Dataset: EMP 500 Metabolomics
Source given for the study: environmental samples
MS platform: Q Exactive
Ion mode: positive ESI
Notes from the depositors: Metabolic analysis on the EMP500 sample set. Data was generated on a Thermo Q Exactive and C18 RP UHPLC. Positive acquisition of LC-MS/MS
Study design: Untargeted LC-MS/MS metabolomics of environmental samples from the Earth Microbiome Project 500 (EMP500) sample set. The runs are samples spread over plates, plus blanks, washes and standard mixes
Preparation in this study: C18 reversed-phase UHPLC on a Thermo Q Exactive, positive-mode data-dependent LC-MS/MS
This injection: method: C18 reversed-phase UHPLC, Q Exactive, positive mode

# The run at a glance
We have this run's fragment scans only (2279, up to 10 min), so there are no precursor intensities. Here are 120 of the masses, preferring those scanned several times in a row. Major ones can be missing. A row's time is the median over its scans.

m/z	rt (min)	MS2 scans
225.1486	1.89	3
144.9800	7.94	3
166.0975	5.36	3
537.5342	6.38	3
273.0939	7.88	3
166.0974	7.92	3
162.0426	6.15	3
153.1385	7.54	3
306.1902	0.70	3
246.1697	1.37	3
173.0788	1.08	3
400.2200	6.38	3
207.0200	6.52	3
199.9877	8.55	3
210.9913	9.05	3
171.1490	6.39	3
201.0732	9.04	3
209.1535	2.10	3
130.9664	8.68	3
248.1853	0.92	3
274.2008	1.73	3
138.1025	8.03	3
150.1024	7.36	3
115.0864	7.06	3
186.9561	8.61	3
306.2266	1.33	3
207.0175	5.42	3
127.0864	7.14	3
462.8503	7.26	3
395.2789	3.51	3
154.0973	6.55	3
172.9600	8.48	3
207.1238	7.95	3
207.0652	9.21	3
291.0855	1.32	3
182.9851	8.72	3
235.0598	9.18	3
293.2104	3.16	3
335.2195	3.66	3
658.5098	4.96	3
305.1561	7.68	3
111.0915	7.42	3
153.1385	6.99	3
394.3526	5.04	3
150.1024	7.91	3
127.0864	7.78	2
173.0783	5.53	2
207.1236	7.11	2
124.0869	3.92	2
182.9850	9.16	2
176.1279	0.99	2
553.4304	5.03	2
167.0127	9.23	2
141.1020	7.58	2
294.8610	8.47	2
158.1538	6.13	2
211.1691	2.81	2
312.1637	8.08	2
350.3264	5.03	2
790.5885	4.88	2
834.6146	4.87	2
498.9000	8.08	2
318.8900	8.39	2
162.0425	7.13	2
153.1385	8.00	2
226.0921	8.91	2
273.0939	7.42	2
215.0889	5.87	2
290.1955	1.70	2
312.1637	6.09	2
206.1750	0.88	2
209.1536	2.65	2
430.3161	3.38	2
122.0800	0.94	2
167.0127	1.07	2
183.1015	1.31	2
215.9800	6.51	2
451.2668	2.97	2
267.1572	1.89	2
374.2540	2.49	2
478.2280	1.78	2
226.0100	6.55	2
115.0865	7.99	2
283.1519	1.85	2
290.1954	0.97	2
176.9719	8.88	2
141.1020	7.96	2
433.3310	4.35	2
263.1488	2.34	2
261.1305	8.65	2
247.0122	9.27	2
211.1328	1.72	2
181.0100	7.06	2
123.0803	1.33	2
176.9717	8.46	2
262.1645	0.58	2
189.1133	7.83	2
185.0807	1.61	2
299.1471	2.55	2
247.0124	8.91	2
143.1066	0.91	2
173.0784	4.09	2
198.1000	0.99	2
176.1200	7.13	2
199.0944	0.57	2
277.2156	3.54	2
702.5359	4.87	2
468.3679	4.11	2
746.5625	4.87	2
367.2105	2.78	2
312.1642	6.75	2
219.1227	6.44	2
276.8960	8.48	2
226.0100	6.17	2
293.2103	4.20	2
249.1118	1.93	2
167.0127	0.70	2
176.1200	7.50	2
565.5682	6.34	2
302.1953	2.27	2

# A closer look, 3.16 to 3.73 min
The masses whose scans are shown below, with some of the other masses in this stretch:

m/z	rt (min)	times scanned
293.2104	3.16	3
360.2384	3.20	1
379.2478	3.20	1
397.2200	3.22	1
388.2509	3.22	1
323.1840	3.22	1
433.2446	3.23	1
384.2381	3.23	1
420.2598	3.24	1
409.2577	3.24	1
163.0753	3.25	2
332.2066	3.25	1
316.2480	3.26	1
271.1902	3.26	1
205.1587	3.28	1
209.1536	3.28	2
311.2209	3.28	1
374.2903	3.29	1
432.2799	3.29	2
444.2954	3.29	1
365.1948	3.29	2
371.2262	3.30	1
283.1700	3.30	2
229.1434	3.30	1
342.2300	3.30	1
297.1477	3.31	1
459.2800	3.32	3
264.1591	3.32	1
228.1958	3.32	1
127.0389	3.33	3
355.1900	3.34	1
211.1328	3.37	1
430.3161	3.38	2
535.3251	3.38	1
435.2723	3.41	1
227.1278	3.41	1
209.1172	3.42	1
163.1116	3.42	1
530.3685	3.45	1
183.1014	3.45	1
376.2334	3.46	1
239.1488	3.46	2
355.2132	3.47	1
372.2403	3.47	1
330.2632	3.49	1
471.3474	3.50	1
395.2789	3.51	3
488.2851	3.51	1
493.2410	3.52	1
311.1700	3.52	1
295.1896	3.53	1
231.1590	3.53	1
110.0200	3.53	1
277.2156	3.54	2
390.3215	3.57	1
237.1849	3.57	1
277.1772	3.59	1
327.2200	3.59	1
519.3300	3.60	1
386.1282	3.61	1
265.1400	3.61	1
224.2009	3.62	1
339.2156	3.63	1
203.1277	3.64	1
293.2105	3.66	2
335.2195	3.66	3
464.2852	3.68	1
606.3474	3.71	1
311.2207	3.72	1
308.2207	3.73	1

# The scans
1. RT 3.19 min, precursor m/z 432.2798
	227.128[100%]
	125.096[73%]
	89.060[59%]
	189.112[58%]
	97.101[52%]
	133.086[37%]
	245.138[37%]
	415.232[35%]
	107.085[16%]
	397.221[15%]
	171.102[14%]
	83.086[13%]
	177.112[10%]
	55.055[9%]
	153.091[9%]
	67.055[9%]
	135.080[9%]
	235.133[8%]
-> Likely Nonaethylene glycol, OCCOCCOCCOCCOCCOCCOCCOCCOCCO or a close isomer (C18H38O10, [M+NH4]+). Confidence 0.77.
Candidates for C18H38O10 [M+NH4]+, with the chance of each: Nonaethylene glycol, OCCOCCOCCOCCOCCOCCOCCOCCOCCO 47%; not listed 53%
Annotated peaks: 235.133 C14H19O3+; 227.128 C12H19O4+; 189.112 C9H17O4+; 177.112 C8H17O4+; 171.102 C9H15O3+; 153.091 C9H13O2+; 135.080 C9H11O+; 133.086 C6H13O3+; 125.096 C8H13O+; 107.085 C8H11+; 97.101 C7H13+; 89.060 C4H9O2+; 83.086 C6H11+; 67.055 C5H7+; 55.055 C4H7+

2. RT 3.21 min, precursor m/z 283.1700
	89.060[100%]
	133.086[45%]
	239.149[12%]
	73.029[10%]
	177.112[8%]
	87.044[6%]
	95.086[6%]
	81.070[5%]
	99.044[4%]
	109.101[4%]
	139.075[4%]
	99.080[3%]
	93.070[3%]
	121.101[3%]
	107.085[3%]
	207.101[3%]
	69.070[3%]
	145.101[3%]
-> Fragments with one fitting formula: 95.086 C7H11+, 89.060 C4H9O2+, 87.044 C4H7O2+, 81.070 C6H9+, 73.029 C3H5O2+. Possible markers: 89.060 (polyethylene glycol unit).

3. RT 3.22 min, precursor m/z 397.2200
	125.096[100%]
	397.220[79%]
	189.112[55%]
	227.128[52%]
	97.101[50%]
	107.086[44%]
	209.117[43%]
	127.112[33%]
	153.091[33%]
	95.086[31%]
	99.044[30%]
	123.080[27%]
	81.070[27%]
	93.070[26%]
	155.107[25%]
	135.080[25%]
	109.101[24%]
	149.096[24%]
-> Ion formula C21H33O7+; adduct and structure open. Another ion of the same compound would help confirm this. Confidence 0.92.
Annotated peaks: 397.220 C21H33O7+ (precursor); 227.128 C12H19O4+; 209.117 C12H17O3+; 189.112 C9H17O4+; 155.107 C9H15O2+; 153.091 C9H13O2+; 149.096 C10H13O+; 135.080 C9H11O+; 127.112 C8H15O+; 125.096 C8H13O+; 123.080 C8H11O+; 109.101 C8H13+; 107.086 C8H11+; 99.044 C5H7O2+; 97.101 C7H13+; 95.086 C7H11+; 93.070 C7H9+; 81.070 C6H9+

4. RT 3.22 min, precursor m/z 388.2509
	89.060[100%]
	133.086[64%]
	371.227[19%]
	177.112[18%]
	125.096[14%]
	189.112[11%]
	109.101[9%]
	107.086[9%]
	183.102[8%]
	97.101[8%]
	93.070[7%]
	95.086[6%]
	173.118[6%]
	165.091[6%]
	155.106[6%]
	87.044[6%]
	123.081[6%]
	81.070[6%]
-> Precursor ion composition C20H38NO4S+; no structure assigned.
Annotated peaks: 189.112 C9H17O4+; 183.102 C10H15O3+; 173.118 C9H17O3+; 165.091 C10H13O2+; 155.106 C9H15O2+; 125.096 C8H13O+; 123.081 C8H11O+; 109.101 C8H13+; 107.086 C8H11+; 97.101 C7H13+; 95.086 C7H11+; 93.070 C7H9+; 87.044 C4H7O2+; 81.070 C6H9+

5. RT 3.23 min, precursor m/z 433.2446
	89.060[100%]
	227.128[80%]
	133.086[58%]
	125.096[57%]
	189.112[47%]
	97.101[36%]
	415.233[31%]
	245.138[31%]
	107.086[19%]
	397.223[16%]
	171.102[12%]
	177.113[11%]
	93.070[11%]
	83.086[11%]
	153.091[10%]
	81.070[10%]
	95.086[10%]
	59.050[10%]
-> Best ion formula, uncertain: C21H37O9+.
Annotated peaks: 415.233 C21H35O8+ loss of H2O; 397.223 C21H33O7+ loss of 2 H2O; 245.138 C12H21O5+; 227.128 C12H19O4+; 189.112 C9H17O4+; 177.113 C8H17O4+; 171.102 C9H15O3+; 153.091 C9H13O2+; 133.086 C6H13O3+; 125.096 C8H13O+; 107.086 C8H11+; 97.101 C7H13+; 95.086 C7H11+; 93.070 C7H9+; 89.060 C4H9O2+; 83.086 C6H11+; 81.070 C6H9+; 59.050 C3H7O+

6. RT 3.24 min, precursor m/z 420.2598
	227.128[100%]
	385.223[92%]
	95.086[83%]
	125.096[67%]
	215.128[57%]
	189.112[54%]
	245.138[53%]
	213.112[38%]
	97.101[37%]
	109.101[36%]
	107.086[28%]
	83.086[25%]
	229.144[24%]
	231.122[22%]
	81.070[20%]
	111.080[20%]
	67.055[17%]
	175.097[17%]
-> Best ion formula, uncertain: C20H38NO8+.
Annotated peaks: 385.223 C20H33O7+ loss of H2O + NH3; 245.138 C12H21O5+; 231.122 C11H19O5+; 229.144 C12H21O4+; 227.128 C12H19O4+; 215.128 C11H19O4+; 213.112 C11H17O4+; 189.112 C9H17O4+; 175.097 C8H15O4+; 125.096 C8H13O+; 111.080 C7H11O+; 109.101 C8H13+; 107.086 C8H11+; 97.101 C7H13+; 95.086 C7H11+; 83.086 C6H11+; 81.070 C6H9+; 67.055 C5H7+

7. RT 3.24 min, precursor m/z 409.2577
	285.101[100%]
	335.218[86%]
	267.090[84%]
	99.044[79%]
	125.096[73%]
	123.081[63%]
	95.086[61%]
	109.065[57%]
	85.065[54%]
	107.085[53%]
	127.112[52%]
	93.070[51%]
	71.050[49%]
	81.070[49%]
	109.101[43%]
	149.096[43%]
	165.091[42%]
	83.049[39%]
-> Fragments with one fitting formula: 125.096 C8H13O+, 123.081 C8H11O+, 109.101 C8H13+, 107.085 C8H11+, 99.044 C5H7O2+, 95.086 C7H11+, 93.070 C7H9+, 85.065 C5H9O+, 81.070 C6H9+, 71.050 C4H7O+.

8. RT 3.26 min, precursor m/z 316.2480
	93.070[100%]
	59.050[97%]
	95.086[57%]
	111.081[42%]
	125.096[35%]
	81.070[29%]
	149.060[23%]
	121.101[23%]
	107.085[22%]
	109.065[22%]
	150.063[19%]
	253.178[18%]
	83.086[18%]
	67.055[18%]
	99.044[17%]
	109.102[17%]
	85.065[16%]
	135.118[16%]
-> Likely formula C17H30O4 ([M+NH4]+, ion C17H34NO4+). Confidence 0.82.
Annotated peaks: 149.060 C9H9O2+; 135.118 C10H15+; 125.096 C8H13O+; 121.101 C9H13+; 111.081 C7H11O+; 109.102 C8H13+; 109.065 C7H9O+; 107.085 C8H11+; 99.044 C5H7O2+; 95.086 C7H11+; 93.070 C7H9+; 85.065 C5H9O+; 83.086 C6H11+; 81.070 C6H9+; 67.055 C5H7+; 59.050 C3H7O+

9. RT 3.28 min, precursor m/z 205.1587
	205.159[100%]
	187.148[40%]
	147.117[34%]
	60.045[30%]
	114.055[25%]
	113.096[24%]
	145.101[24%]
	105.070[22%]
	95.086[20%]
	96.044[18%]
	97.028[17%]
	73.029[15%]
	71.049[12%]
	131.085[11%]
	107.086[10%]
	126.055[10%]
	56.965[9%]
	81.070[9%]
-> Ion formula C14H21O+; adduct and structure open. Confidence 0.99.
Candidates for C14H20O [M+H]+, with the chance of each: 6,7,7-trimethyltricyclo[6.2.1.01,5]undec-5-en-2-one, CC1=C2CCC(=O)C23CCC(C3)C1(C)C 14%; C=C1C2CCC(=O)C23CCC(C3)C1(C)C 8%; 12-nor-Preziza-7(15)-en-2-one, C=C1C2CCC3(C2)C(=O)CCC3C1(C)C 8%; not listed 70%
Annotated peaks: 205.159 C14H21O+ (precursor); 187.148 C14H19+ loss of H2O; 147.117 C11H15+ loss of C3H6O; 145.101 C11H13+ loss of C3H8O; 131.085 C10H11+ loss of C4H10O; 113.096 C7H13O+ loss of C7H8; 107.086 C8H11+ loss of C6H10O; 105.070 C8H9+; 95.086 C7H11+; 81.070 C6H9+; 71.049 C4H7O+

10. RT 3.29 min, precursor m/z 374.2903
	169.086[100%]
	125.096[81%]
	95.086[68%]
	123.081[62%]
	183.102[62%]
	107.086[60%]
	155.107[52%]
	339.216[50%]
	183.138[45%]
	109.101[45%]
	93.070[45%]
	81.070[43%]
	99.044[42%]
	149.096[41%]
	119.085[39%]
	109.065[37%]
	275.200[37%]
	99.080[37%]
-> Likely formula C20H36O5 ([M+NH4]+, ion C20H40NO5+). Confidence 0.76.
Annotated peaks: 275.200 C18H27O2+; 183.138 C11H19O2+; 183.102 C10H15O3+; 169.086 C9H13O3+; 155.107 C9H15O2+; 149.096 C10H13O+; 125.096 C8H13O+; 123.081 C8H11O+; 119.085 C9H11+; 109.101 C8H13+; 109.065 C7H9O+; 107.086 C8H11+; 99.080 C6H11O+; 99.044 C5H7O2+; 95.086 C7H11+; 93.070 C7H9+; 81.070 C6H9+

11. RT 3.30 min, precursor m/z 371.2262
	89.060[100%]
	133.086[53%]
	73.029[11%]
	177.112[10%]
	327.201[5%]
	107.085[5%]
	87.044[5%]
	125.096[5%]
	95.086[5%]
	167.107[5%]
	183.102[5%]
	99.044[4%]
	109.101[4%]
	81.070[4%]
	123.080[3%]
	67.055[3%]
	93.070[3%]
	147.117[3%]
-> Tentatively Octaethylene glycol, OCCOCCOCCOCCOCCOCCOCCOCCO (C16H34O9, [M+H]+). Confidence 0.63. Likely class: Organooxygen compounds.
Candidates for C16H34O9 [M+H]+, with the chance of each: Octaethylene glycol, OCCOCCOCCOCCOCCOCCOCCOCCO 63%; not listed 37%
Annotated peaks: 327.201 C14H31O8+ loss of C2H4O; 183.102 C10H15O3+; 177.112 C8H17O4+; 167.107 C10H15O2+; 133.086 C6H13O3+; 125.096 C8H13O+; 109.101 C8H13+; 107.085 C8H11+; 99.044 C5H7O2+; 95.086 C7H11+; 89.060 C4H9O2+; 87.044 C4H7O2+; 81.070 C6H9+; 73.029 C3H5O2+

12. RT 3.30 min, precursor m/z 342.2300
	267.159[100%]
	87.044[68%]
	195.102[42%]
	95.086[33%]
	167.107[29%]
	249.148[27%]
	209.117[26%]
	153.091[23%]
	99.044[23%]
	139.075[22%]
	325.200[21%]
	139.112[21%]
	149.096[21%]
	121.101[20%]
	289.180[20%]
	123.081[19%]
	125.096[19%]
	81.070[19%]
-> Fragments with one fitting formula: 149.096 C10H13O+, 125.096 C8H13O+, 123.081 C8H11O+, 121.101 C9H13+, 95.086 C7H11+, 87.044 C4H7O2+, 81.070 C6H9+.

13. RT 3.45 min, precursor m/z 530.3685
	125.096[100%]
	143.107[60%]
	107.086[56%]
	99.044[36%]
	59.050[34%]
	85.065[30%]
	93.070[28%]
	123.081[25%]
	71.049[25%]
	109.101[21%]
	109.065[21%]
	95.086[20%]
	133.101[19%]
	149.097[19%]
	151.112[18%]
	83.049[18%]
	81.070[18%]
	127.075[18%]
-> Likely formula C28H48O8 ([M+NH4]+, ion C28H52NO8+). Confidence 0.77.
Annotated peaks: 151.112 C10H15O+; 149.097 C10H13O+; 143.107 C8H15O2+; 133.101 C10H13+; 127.075 C7H11O2+; 125.096 C8H13O+; 123.081 C8H11O+; 109.101 C8H13+; 109.065 C7H9O+; 107.086 C8H11+; 99.044 C5H7O2+; 95.086 C7H11+; 93.070 C7H9+; 85.065 C5H9O+; 83.049 C5H7O+; 81.070 C6H9+; 71.049 C4H7O+; 59.050 C3H7O+

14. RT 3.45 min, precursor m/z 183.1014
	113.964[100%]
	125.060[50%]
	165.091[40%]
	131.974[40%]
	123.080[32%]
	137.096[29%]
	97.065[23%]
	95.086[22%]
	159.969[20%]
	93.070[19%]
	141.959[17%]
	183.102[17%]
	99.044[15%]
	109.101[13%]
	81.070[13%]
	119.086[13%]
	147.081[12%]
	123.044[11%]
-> Likely formula C10H14O3 ([M+H]+, ion C10H15O3+). Confidence 0.79.
Annotated peaks: 183.102 C10H15O3+ (precursor); 165.091 C10H13O2+ loss of H2O; 147.081 C10H11O+ loss of 2 H2O; 137.096 C9H13O+ loss of CH2O2; 125.060 C7H9O2+ loss of C3H6O; 123.080 C8H11O+ loss of C2H4O2; 123.044 C7H7O2+ loss of C3H8O; 119.086 C9H11+ loss of CH2O2 + H2O; 109.101 C8H13+ loss of C2H2O3; 99.044 C5H7O2+ loss of C5H8O; 97.065 C6H9O+ loss of C4H6O2; 95.086 C7H11+ loss of C3H4O3; 93.070 C7H9+ loss of C3H6O3; 81.070 C6H9+

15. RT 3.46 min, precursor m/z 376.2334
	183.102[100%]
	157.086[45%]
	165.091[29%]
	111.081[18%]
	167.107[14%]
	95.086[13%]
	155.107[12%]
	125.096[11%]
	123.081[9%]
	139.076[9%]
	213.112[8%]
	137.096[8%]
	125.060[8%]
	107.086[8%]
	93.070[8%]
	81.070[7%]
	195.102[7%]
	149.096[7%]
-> Best ion formula, uncertain: C18H34NO7+. A better scan would help confirm this. Confidence 0.63.
Annotated peaks: 213.112 C11H17O4+; 195.102 C11H15O3+; 183.102 C10H15O3+; 167.107 C10H15O2+; 165.091 C10H13O2+; 157.086 C8H13O3+; 155.107 C9H15O2+; 149.096 C10H13O+; 139.076 C8H11O2+; 137.096 C9H13O+; 125.096 C8H13O+; 125.060 C7H9O2+; 123.081 C8H11O+; 111.081 C7H11O+; 107.086 C8H11+; 95.086 C7H11+; 93.070 C7H9+; 81.070 C6H9+

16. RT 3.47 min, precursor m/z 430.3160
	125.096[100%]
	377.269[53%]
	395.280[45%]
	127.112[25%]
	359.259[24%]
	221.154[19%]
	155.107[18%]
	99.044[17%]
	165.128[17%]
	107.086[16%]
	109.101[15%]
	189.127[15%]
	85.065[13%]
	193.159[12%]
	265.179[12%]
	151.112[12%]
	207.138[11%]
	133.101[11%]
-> Likely formula C23H40O6 ([M+NH4]+, ion C23H44NO6+). Confidence 0.90.
Annotated peaks: 395.280 C23H39O5+ loss of H2O + NH3; 377.269 C23H37O4+ loss of 2 H2O + NH3; 359.259 C23H35O3+; 221.154 C14H21O2+; 207.138 C13H19O2+; 193.159 C13H21O+; 189.127 C13H17O+; 165.128 C11H17O+; 155.107 C9H15O2+; 151.112 C10H15O+; 133.101 C10H13+; 127.112 C8H15O+; 125.096 C8H13O+; 109.101 C8H13+; 107.086 C8H11+; 99.044 C5H7O2+; 85.065 C5H9O+

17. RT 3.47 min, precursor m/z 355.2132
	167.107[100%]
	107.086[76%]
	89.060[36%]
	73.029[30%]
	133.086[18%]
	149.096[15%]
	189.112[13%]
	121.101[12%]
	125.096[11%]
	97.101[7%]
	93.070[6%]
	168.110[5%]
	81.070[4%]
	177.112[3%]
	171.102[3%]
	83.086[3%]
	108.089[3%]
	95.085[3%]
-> Best ion formula, uncertain: C19H31O6+. Confidence 0.64.
Annotated peaks: 189.112 C9H17O4+; 167.107 C10H15O2+; 149.096 C10H13O+; 133.086 C6H13O3+; 125.096 C8H13O+; 121.101 C9H13+; 107.086 C8H11+; 97.101 C7H13+; 93.070 C7H9+; 89.060 C4H9O2+; 73.029 C3H5O2+

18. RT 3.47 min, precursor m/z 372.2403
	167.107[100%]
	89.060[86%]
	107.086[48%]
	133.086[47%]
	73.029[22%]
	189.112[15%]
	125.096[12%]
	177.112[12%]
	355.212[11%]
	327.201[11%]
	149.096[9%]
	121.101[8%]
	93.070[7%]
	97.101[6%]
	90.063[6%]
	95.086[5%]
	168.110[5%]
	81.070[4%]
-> Likely formula C19H30O6 ([M+NH4]+, ion C19H34NO6+). A better scan would help confirm this. Confidence 0.80.
Annotated peaks: 355.212 C19H31O6+ loss of NH3; 189.112 C9H17O4+; 177.112 C8H17O4+; 167.107 C10H15O2+; 149.096 C10H13O+; 133.086 C6H13O3+; 125.096 C8H13O+; 121.101 C9H13+; 107.086 C8H11+; 97.101 C7H13+; 95.086 C7H11+; 93.070 C7H9+; 89.060 C4H9O2+; 81.070 C6H9+; 73.029 C3H5O2+

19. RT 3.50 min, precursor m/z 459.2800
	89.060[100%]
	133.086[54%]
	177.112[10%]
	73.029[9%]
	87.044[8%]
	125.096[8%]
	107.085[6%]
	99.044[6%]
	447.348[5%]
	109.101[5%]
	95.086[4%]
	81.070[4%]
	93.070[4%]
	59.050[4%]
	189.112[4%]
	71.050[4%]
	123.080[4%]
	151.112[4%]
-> Tentatively decaethylene glycol, OCCOCCOCCOCCOCCOCCOCCOCCOCCOCCO (C20H42O11, [M+H]+). Confidence 0.63. Likely class: Organooxygen compounds.
Candidates for C20H42O11 [M+H]+, with the chance of each: decaethylene glycol, OCCOCCOCCOCCOCCOCCOCCOCCOCCOCCO 63%; not listed 37%
Annotated peaks: 177.112 C8H17O4+; 133.086 C6H13O3+; 125.096 C8H13O+; 109.101 C8H13+; 107.085 C8H11+; 99.044 C5H7O2+; 95.086 C7H11+; 89.060 C4H9O2+; 87.044 C4H7O2+; 73.029 C3H5O2+

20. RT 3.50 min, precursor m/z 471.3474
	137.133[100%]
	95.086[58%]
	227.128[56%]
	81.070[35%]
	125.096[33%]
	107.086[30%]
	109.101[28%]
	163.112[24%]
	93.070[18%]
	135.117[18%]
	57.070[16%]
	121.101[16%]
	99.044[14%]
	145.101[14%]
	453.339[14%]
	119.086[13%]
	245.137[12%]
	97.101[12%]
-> Ion formula C30H47O4+; adduct and structure open. Confidence 0.93. Likely class: Prenol lipids. A better scan would help confirm this.
Annotated peaks: 227.128 C12H19O4+; 163.112 C11H15O+; 145.101 C11H13+; 137.133 C10H17+; 135.117 C10H15+; 125.096 C8H13O+; 121.101 C9H13+; 119.086 C9H11+; 109.101 C8H13+; 107.086 C8H11+; 99.044 C5H7O2+; 97.101 C7H13+; 95.086 C7H11+; 93.070 C7H9+; 81.070 C6H9+; 57.070 C4H9+

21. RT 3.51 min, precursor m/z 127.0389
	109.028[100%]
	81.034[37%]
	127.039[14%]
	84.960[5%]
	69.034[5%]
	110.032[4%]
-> Ion formula C6H7O3+; adduct and structure open. Confidence 1.00.
Annotated peaks: 127.039 C6H7O3+ (precursor); 109.028 C6H5O2+ loss of H2O; 81.034 C5H5O+ loss of CH2O2; 69.034 C4H5O+ loss of C2H2O2

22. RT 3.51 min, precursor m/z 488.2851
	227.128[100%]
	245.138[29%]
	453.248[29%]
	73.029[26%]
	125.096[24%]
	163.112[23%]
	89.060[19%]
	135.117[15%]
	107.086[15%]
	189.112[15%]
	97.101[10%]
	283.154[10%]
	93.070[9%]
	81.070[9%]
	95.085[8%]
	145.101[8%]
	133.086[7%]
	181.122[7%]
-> Tentative formulas, best first: C24H42NO9+ 0.70. If right, neutral C24H38O9, [M+NH4]+. Assuming C24H42NO9+: assigned product ions: 453.248 C24H37O8+, 283.154 C15H23O5+, 245.138 C12H21O5+, 227.128 C12H19O4+, 189.112 C9H17O4+, 181.122 C11H17O2+, 163.112 C11H15O+, 145.101 C11H13+, 135.117 C10H15+, 133.086 C6H13O3+, 125.096 C8H13O+, 107.086 C8H11+, 97.101 C7H13+, 95.085 C7H11+, 93.070 C7H9+, 89.060 C4H9O2+, 81.070 C6H9+, 73.029 C3H5O2+. Mass differences fit H2O + NH3 to 453.248.

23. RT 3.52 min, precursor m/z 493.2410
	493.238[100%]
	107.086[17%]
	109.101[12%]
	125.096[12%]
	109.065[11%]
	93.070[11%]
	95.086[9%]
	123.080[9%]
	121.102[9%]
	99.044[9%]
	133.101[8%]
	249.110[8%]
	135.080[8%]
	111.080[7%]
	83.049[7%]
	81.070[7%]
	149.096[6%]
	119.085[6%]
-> Likely formula C24H38O9 ([M+Na]+, ion C24H38NaO9+). A better scan would help confirm this. Confidence 0.73.
Annotated peaks: 493.238 C24H38NaO9+ (precursor); 249.110 C12H18NaO4+; 149.096 C10H13O+; 135.080 C9H11O+; 133.101 C10H13+; 125.096 C8H13O+; 123.080 C8H11O+; 121.102 C9H13+; 119.085 C9H11+; 111.080 C7H11O+; 109.101 C8H13+; 109.065 C7H9O+; 107.086 C8H11+; 99.044 C5H7O2+; 95.086 C7H11+; 93.070 C7H9+; 83.049 C5H7O+; 81.070 C6H9+

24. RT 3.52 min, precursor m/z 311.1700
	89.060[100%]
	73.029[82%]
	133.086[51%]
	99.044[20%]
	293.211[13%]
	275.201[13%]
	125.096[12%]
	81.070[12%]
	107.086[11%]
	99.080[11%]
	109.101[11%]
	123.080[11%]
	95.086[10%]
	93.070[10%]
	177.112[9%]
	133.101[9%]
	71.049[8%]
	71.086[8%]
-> Likely formula C13H26O8 ([M+H]+, ion C13H27O8+). A better scan would help confirm this. Confidence 0.73.
Candidates for C13H26O8 [M+H]+, with the chance of each: O=COCCOCCOCCOCCOCCOCCO 35%; O=C(O)CCOCCOCCOCCOCCOCCO 3%; not listed 62%
Annotated peaks: 177.112 C8H17O4+; 133.101 C10H13+; 133.086 C6H13O3+; 125.096 C8H13O+; 123.080 C8H11O+; 109.101 C8H13+; 107.086 C8H11+; 99.080 C6H11O+; 99.044 C5H7O2+; 95.086 C7H11+; 93.070 C7H9+; 89.060 C4H9O2+; 81.070 C6H9+; 73.029 C3H5O2+; 71.086 C5H11+; 71.049 C4H7O+

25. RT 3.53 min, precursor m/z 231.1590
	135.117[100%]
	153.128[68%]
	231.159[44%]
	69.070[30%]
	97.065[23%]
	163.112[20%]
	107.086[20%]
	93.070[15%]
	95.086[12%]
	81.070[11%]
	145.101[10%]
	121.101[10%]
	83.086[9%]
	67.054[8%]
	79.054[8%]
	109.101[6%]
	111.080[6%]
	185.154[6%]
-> Tentatively 11-methoxy-11-oxoundecanoic acid, COC(=O)CCCCCCCCCC(=O)O or a related isomer (C12H22O4, [M+H]+). Confidence 0.51.
Candidates for C12H22O4 [M+H]+, with the chance of each: 11-methoxy-11-oxoundecanoic acid, COC(=O)CCCCCCCCCC(=O)O 22%; Dodecanedioic acid, O=C(O)CCCCCCCCCCC(=O)O 13%; not listed 65%
Annotated peaks: 231.159 C12H23O4+ (precursor); 185.154 C11H21O2+ loss of CH2O2; 163.112 C11H15O+; 153.128 C10H17O+ loss of C2H6O3; 145.101 C11H13+; 135.117 C10H15+; 121.101 C9H13+; 111.080 C7H11O+; 109.101 C8H13+; 107.086 C8H11+; 97.065 C6H9O+; 95.086 C7H11+; 93.070 C7H9+; 83.086 C6H11+; 81.070 C6H9+; 79.054 C6H7+; 69.070 C5H9+; 67.054 C5H7+

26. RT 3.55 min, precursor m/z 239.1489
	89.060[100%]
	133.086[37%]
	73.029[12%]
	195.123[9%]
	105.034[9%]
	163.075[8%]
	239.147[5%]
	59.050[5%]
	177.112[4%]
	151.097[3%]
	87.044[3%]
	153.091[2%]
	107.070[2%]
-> Ion formula C10H23O6+; adduct and structure open. Possibly formed in the source. Confidence 1.00.
Annotated peaks: 239.147 C10H23O6+ (precursor); 195.123 C8H19O5+ loss of C2H4O; 133.086 C6H13O3+; 105.034 C7H5O+; 89.060 C4H9O2+; 73.029 C3H5O2+; 59.050 C3H7O+

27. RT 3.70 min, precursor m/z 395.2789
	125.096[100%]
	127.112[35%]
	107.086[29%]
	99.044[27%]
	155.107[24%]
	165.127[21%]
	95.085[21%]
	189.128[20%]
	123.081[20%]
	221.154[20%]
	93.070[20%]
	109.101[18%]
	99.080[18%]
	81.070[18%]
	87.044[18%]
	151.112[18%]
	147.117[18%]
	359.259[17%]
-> Ion formula C23H39O5+; adduct and structure open. Confidence 0.98.
Annotated peaks: 359.259 C23H35O3+ loss of 2 H2O; 221.154 C14H21O2+; 189.128 C13H17O+; 165.127 C11H17O+; 155.107 C9H15O2+; 151.112 C10H15O+; 147.117 C11H15+; 127.112 C8H15O+; 125.096 C8H13O+; 123.081 C8H11O+; 109.101 C8H13+; 107.086 C8H11+; 99.080 C6H11O+; 99.044 C5H7O2+; 95.085 C7H11+; 93.070 C7H9+; 87.044 C4H7O2+; 81.070 C6H9+

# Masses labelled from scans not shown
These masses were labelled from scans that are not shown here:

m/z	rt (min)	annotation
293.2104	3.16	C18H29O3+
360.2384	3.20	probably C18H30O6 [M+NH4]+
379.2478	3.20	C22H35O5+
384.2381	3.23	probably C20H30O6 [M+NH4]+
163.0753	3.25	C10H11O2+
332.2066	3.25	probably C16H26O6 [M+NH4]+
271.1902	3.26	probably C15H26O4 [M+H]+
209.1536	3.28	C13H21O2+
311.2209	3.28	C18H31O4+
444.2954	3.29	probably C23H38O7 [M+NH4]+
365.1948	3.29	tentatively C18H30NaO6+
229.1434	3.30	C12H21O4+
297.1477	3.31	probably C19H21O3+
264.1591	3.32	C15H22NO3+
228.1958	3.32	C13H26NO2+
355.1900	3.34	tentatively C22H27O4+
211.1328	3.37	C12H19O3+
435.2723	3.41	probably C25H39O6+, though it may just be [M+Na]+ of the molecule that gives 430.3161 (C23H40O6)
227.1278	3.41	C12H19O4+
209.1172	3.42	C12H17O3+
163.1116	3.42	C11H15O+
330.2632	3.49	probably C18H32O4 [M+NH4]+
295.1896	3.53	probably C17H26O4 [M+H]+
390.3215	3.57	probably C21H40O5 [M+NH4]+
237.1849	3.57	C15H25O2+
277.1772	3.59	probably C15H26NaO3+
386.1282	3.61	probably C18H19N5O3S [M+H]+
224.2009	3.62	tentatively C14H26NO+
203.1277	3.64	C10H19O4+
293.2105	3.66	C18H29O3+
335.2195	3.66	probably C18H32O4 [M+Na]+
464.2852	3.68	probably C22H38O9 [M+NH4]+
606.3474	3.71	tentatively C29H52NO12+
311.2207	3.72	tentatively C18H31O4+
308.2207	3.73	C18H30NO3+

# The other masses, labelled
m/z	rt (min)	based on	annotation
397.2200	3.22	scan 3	probably C21H33O7+
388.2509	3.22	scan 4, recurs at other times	C20H38NO4S+ (perhaps background, or a peak's tail)
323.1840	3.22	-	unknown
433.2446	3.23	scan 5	tentatively C21H37O9+
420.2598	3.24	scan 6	tentatively C20H38NO8+
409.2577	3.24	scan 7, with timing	probably [M+H-H2O]+ of the molecule that gives 444.2954 (C23H38O7)
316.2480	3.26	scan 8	probably C17H30O4 [M+NH4]+
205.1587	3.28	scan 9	C14H21O+
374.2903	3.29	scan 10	probably C20H36O5 [M+NH4]+
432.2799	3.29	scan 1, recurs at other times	likely Nonaethylene glycol or an isomer, C18H38O10 [M+NH4]+, usually a lab contaminant (perhaps background, or a peak's tail)
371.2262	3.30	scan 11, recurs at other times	tentatively Octaethylene glycol, C16H34O9 [M+H]+, usually a lab contaminant (perhaps background, or a peak's tail)
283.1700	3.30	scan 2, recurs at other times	unknown (perhaps background, or a peak's tail)
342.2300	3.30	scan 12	unknown
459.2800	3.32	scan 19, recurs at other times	tentatively decaethylene glycol, C20H42O11 [M+H]+, usually a lab contaminant (perhaps background, or a peak's tail)
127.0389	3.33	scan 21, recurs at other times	C6H7O3+ (perhaps background, or a peak's tail)
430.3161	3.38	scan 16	probably C23H40O6 [M+NH4]+
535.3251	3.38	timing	probably [M+Na]+ of the molecule that gives 530.3685 (C28H48O8)
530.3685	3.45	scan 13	probably C28H48O8 [M+NH4]+
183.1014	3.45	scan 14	probably C10H14O3 [M+H]+
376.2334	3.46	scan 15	tentatively C18H34NO7+
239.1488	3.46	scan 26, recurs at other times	C10H23O6+ (perhaps background, or a peak's tail)
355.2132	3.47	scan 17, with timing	probably [M+H]+ of the molecule that gives 372.2403 (C19H30O6)
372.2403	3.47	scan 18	probably C19H30O6 [M+NH4]+
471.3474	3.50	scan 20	probably C30H47O4+
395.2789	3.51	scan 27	C23H39O5+
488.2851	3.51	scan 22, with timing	probably [M+NH4]+ of the molecule that gives 493.2410 (C24H38O9)
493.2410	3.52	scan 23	probably C24H38O9 [M+Na]+
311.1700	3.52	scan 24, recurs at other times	probably C13H26O8 [M+H]+ (perhaps background, or a peak's tail)
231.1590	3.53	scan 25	tentatively 11-methoxy-11-oxoundecanoic acid or an isomer, C12H22O4 [M+H]+
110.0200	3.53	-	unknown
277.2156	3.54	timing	probably [M+H-2H2O]+ of the molecule that gives 330.2632 (C18H32O4)
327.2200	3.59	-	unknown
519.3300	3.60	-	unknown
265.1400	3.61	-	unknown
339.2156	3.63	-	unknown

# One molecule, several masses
- At 3.29 min, 2 masses probably come from one molecule, C23H38O7: 444.2954 [M+NH4]+ and 409.2577 [M+H-H2O]+.
- At 3.45 min, 2 masses probably come from one molecule, C28H48O8: 530.3685 [M+NH4]+ and 535.3251 [M+Na]+.
- At 3.47 min, 2 masses probably come from one molecule, C19H30O6: 372.2403 [M+NH4]+ and 355.2132 [M+H]+.
- At 3.49 min, 2 masses probably come from one molecule, C18H32O4: 330.2632 [M+NH4]+ and 277.2156 [M+H-2H2O]+.
- At 3.52 min, 2 masses probably come from one molecule, C24H38O9: 493.2410 [M+Na]+ and 488.2851 [M+NH4]+.